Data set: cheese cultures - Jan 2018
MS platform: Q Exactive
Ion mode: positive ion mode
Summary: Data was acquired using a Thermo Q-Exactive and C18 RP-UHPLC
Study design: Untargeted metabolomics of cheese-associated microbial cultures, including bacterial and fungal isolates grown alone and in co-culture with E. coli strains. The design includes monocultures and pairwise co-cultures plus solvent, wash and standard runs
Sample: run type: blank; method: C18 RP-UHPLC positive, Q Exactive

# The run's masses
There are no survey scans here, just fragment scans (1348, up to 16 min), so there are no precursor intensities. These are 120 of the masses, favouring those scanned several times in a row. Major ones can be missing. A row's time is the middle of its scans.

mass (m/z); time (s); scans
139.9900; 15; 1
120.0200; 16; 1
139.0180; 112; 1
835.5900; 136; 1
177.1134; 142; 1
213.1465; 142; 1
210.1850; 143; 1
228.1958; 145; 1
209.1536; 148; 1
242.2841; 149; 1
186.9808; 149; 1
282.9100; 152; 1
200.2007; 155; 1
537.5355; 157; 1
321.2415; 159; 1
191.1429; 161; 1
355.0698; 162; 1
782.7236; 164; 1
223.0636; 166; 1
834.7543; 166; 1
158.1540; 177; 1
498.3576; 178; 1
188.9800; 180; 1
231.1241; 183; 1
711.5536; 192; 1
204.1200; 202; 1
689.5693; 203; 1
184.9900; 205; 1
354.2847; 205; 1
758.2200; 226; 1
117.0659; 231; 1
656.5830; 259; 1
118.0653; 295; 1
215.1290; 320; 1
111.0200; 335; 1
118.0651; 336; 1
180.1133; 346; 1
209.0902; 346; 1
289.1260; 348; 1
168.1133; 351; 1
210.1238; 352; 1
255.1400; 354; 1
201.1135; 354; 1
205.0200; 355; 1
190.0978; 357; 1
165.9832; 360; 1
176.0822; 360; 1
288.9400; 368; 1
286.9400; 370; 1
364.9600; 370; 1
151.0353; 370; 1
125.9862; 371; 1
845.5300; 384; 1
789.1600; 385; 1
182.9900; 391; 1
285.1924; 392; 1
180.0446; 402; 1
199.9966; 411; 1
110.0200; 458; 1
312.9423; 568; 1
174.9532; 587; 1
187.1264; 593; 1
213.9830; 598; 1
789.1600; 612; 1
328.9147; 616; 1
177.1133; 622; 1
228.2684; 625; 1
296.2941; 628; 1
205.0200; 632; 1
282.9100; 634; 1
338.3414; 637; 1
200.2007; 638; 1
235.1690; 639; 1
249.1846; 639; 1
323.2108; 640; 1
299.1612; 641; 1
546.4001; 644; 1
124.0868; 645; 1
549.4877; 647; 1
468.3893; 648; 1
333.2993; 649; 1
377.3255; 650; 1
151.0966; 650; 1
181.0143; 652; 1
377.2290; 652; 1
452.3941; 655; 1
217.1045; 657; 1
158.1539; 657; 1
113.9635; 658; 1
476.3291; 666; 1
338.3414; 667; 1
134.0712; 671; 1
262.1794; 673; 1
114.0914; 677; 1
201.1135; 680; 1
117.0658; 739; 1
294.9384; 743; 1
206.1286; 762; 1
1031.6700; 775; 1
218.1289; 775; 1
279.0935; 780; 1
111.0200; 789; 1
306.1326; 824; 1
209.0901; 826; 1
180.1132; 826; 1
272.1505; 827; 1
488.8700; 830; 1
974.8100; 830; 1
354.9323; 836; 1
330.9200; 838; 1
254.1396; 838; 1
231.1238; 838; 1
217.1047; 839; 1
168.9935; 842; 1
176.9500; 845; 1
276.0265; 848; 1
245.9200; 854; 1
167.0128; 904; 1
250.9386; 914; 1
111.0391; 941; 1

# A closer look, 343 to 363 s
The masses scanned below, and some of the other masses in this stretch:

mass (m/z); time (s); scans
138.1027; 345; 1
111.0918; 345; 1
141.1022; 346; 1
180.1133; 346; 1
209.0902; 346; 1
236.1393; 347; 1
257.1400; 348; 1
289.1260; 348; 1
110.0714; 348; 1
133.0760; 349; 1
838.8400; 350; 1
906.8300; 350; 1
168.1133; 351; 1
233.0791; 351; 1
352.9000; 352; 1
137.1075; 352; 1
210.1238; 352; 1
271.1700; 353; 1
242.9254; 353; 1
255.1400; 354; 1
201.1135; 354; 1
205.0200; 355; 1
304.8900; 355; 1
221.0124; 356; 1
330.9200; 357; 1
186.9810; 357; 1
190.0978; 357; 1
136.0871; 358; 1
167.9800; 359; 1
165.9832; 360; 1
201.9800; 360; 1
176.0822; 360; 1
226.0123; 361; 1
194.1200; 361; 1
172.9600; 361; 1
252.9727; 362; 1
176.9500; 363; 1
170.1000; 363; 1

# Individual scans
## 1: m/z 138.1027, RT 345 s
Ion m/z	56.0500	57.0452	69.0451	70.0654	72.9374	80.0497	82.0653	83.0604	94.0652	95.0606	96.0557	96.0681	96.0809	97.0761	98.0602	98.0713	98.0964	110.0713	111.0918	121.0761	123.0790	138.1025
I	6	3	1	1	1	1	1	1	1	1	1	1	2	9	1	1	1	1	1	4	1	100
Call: Composition C7H12N3+; not identified further. Confidence 1.00.
Annotated peaks: 56.0500 = C3H6N+; 57.0452 = C2H5N2+; 69.0451 = C3H5N2+; 70.0654 = C4H8N+; 80.0497 = C5H6N+; 82.0653 = C5H8N+; 83.0604 = C4H7N2+; 94.0652 = C6H8N+; 95.0606 = C5H7N2+; 96.0557 = C4H6N3+; 96.0809 = C6H10N+; 97.0761 = C5H9N2+; 98.0713 = C4H8N3+; 98.0964 = C6H12N+; 110.0713 = C5H8N3+; 111.0918 = C6H11N2+; 121.0761 = C7H9N2+; 138.1025 = C7H12N3+ (precursor)

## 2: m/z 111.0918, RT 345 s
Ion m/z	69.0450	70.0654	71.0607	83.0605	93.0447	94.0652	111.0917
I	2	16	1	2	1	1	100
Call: Composition C6H11N2+; not identified further. Confidence 1.00.
Annotated peaks: 69.0450 = C3H5N2+; 70.0654 = C4H8N+; 83.0605 = C4H7N2+; 94.0652 = C6H8N+; 111.0917 = C6H11N2+ (precursor)

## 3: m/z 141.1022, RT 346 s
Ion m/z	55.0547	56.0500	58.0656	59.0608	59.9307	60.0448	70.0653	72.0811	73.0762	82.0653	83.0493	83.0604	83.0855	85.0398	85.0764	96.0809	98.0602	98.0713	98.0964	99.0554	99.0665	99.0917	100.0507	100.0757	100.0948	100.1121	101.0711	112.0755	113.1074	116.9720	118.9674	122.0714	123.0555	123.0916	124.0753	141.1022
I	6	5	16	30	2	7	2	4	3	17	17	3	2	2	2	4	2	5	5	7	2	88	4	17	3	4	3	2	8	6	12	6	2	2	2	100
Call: Composition C7H13N2O+; not identified further. Confidence 1.00.
Annotated peaks: 55.0547 = C4H7+; 56.0500 = C3H6N+; 58.0656 = C3H8N+; 59.0608 = C2H7N2+; 60.0448 = C2H6NO+; 72.0811 = C4H10N+; 82.0653 = C5H8N+; 83.0493 = C5H7O+; 96.0809 = C6H10N+; 98.0964 = C6H12N+; 99.0554 = C4H7N2O+; 99.0917 = C5H11N2+; 100.0757 = C5H10NO+; 113.1074 = C6H13N2+; 141.1022 = C7H13N2O+ (precursor)

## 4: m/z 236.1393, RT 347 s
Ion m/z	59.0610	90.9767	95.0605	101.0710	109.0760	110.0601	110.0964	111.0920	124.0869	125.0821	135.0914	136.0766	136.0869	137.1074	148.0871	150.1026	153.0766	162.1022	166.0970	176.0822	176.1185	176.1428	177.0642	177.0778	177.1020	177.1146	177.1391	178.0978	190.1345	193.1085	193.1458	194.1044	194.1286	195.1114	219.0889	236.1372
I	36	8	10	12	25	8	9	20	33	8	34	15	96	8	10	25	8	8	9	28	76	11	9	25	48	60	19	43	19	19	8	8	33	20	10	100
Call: Neutral losses: C2H2O to 194.1286, CH2O2 to 190.1345, C2H4O2 to 176.1185. Ranked ion formulas (unconfirmed): C12H18N3O2+ 0.90. Top candidate: [M+H]+ of C12H17N3O2. If C12H18N3O2+: fragment formulas: 194.1286 C10H16N3O+, 190.1345 C11H16N3+, 178.0978 C9H12N3O+, 177.1391 C11H17N2+, 177.1020 C10H13N2O+, 176.1185 C10H14N3+, 176.0822 C9H10N3O+, 166.0970 C8H12N3O+, 162.1022 C9H12N3+, 150.1026 C8H12N3+, 148.0871 C8H10N3+, 137.1074 C8H13N2+, 136.0869 C7H10N3+, 136.0766 C8H10NO+, 135.0914 C8H11N2+, 124.0869 C6H10N3+, 111.0920 C6H11N2+, 110.0964 C7H12N+, 110.0601 C6H8NO+, 109.0760 C6H9N2+, 101.0710 C4H9N2O+, 95.0605 C5H7N2+, 59.0610 C2H7N2+.

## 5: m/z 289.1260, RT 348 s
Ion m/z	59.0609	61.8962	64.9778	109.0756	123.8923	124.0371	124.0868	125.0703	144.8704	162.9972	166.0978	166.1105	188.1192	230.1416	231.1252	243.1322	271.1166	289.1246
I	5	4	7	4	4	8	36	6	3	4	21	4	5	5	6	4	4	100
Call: Neutral losses: H2O to 271.1166. Fragments with one fitting formula: 124.0868 C6H10N3+, 109.0756 C6H9N2+, 59.0609 C2H7N2+.

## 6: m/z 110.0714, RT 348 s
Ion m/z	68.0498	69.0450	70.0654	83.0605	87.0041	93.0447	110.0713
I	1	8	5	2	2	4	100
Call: Composition C5H8N3+; not identified further. Confidence 1.00.
Annotated peaks: 68.0498 = C4H6N+; 69.0450 = C3H5N2+; 70.0654 = C4H8N+; 83.0605 = C4H7N2+; 93.0447 = C5H5N2+; 110.0713 = C5H8N3+ (precursor)

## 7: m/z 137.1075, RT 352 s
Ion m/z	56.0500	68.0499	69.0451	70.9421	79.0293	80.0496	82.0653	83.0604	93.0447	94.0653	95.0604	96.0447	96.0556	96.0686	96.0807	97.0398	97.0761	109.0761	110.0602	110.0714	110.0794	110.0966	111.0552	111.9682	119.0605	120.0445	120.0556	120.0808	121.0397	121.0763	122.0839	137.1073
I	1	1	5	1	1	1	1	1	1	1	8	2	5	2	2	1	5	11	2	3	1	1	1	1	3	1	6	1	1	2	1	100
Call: Composition C8H13N2+; not identified further. Confidence 0.98.
Annotated peaks: 56.0500 = C3H6N+; 68.0499 = C4H6N+; 69.0451 = C3H5N2+; 79.0293 = C4H3N2+; 80.0496 = C5H6N+; 82.0653 = C5H8N+; 83.0604 = C4H7N2+; 93.0447 = C5H5N2+; 94.0653 = C6H8N+; 95.0604 = C5H7N2+; 96.0807 = C6H10N+; 97.0761 = C5H9N2+; 109.0761 = C6H9N2+; 110.0966 = C7H12N+; 120.0808 = C8H10N+; 121.0763 = C7H9N2+; 137.1073 = C8H13N2+ (precursor)
Structure candidates for C8H12N2 [M+H]+, most likely first: 2-ethyl-3,5-dimethylpyrazine, CCc1ncc(C)nc1C (7%); 2,3,5,6-Tetramethylpyrazine, Cc1nc(C)c(C)nc1C (6%); 3-Ethyl-2,5-dimethylpyrazine, CCc1nc(C)cnc1C (6%); 2-Isopropyl-5-methylpyrazine, Cc1cnc(C(C)C)cn1 (4%); 5-Ethyl-2,3-dimethylpyrazine, CCc1cnc(C)c(C)n1 (3%); not listed (74%)

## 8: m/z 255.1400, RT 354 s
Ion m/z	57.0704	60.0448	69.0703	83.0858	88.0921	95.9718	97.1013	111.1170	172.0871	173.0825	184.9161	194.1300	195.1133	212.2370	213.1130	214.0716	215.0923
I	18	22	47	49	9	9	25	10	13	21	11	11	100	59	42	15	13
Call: Fragments with one fitting formula: 111.1170 C8H15+, 97.1013 C7H13+, 83.0858 C6H11+, 69.0703 C5H9+, 57.0704 C4H9+.

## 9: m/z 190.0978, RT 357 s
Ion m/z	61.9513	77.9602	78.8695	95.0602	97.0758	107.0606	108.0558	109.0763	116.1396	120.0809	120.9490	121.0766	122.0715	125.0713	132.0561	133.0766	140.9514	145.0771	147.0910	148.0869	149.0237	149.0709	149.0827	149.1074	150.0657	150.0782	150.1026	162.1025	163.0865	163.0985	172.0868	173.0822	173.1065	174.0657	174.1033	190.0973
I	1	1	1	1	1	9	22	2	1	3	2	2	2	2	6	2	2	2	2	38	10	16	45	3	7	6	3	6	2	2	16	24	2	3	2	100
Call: Composition C10H12N3O+; not identified further. Confidence 1.00.
Annotated peaks: 107.0606 = C6H7N2+; 108.0558 = C5H6N3+; 109.0763 = C6H9N2+; 120.0809 = C8H10N+; 122.0715 = C6H8N3+; 125.0713 = C6H9N2O+; 132.0561 = C7H6N3+; 133.0766 = C8H9N2+; 147.0910 = C9H11N2+; 148.0869 = C8H10N3+; 149.0709 = C8H9N2O+; 149.0827 = C9H11NO+•; 150.0657 = C7H8N3O+; 150.0782 = C8H10N2O+•; 162.1025 = C9H12N3+; 163.0865 = C9H11N2O+; 172.0868 = C10H10N3+; 174.0657 = C9H8N3O+; 190.0973 = C10H12N3O+ (precursor)

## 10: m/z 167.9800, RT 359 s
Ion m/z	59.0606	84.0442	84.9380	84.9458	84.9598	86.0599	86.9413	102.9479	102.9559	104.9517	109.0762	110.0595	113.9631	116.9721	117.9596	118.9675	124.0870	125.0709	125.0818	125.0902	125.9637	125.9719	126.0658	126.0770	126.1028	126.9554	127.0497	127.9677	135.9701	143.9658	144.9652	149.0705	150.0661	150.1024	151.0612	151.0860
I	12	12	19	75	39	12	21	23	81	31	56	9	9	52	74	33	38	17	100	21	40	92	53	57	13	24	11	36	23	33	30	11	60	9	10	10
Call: Unknown.

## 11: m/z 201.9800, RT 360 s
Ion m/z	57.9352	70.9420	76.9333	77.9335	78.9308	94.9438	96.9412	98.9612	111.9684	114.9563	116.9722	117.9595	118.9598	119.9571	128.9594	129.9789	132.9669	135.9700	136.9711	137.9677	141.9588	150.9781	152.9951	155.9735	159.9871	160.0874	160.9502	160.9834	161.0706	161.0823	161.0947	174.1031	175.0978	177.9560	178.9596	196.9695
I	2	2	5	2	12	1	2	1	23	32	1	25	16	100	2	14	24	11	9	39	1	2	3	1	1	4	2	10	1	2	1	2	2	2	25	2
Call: Reads as inorganic or metal-containing ion. Confidence 0.80.

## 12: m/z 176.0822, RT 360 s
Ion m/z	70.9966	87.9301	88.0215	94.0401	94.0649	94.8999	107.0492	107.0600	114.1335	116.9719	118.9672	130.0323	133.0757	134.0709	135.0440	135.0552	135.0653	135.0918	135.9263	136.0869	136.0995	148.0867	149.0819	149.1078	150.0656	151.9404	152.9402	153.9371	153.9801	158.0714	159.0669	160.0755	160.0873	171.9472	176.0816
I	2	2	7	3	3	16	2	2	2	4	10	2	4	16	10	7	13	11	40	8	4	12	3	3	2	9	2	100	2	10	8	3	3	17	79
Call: Ion formula probably C9H10N3O+.

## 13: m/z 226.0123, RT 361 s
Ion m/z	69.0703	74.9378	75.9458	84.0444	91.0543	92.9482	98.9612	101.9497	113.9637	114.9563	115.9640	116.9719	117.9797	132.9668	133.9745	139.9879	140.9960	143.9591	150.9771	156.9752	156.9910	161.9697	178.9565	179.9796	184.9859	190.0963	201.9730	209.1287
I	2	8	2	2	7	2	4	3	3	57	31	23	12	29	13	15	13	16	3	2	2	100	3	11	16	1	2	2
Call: Reads as inorganic or metal-containing ion. Confidence 0.80.

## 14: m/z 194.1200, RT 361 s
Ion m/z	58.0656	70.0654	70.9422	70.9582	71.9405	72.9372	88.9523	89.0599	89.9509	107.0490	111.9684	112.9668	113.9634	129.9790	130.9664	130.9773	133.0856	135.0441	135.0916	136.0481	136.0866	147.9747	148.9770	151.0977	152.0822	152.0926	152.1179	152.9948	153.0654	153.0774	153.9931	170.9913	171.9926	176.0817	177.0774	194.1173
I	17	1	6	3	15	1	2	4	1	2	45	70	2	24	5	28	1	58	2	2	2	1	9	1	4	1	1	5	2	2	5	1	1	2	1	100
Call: Ion C11H16NO2+, likely [M+H]+ of C11H15NO2; structure open. Some main peaks are unassigned, so the spectrum may be mixed.

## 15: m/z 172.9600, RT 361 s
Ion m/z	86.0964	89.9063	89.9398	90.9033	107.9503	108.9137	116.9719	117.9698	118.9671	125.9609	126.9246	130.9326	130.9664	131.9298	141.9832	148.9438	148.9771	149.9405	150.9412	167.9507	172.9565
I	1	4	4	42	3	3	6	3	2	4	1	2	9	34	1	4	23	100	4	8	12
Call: Reads as inorganic or metal-containing ion. Confidence 0.80.

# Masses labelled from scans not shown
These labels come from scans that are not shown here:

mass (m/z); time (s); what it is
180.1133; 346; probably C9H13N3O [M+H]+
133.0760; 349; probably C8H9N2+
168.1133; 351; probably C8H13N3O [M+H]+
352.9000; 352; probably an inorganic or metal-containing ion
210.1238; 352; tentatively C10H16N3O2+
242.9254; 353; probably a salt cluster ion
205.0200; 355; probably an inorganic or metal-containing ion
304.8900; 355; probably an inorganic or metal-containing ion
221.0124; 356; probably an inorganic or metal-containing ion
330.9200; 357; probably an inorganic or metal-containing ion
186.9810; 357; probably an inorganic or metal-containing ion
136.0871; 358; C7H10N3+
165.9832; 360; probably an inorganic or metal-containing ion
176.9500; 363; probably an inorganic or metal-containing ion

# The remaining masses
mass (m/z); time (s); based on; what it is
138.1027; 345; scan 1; C7H12N3+
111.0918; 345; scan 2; C6H11N2+
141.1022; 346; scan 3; C7H13N2O+
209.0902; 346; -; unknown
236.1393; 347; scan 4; unknown
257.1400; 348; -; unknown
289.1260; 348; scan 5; unknown
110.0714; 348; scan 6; C5H8N3+
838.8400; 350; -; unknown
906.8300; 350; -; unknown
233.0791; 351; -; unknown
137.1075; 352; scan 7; C8H13N2+
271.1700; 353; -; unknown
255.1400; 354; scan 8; unknown
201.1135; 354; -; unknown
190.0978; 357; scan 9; C10H12N3O+
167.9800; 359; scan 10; unknown
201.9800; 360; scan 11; probably an inorganic or metal-containing ion
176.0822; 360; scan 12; tentatively C9H10N3O+
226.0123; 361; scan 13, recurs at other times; probably an inorganic or metal-containing ion (perhaps background, or a peak's tail)
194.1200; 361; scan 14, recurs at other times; probably C11H15NO2 [M+H]+ (the spectrum may be mixed) (perhaps background, or a peak's tail)
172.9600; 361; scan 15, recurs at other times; probably an inorganic or metal-containing ion (perhaps background, or a peak's tail)
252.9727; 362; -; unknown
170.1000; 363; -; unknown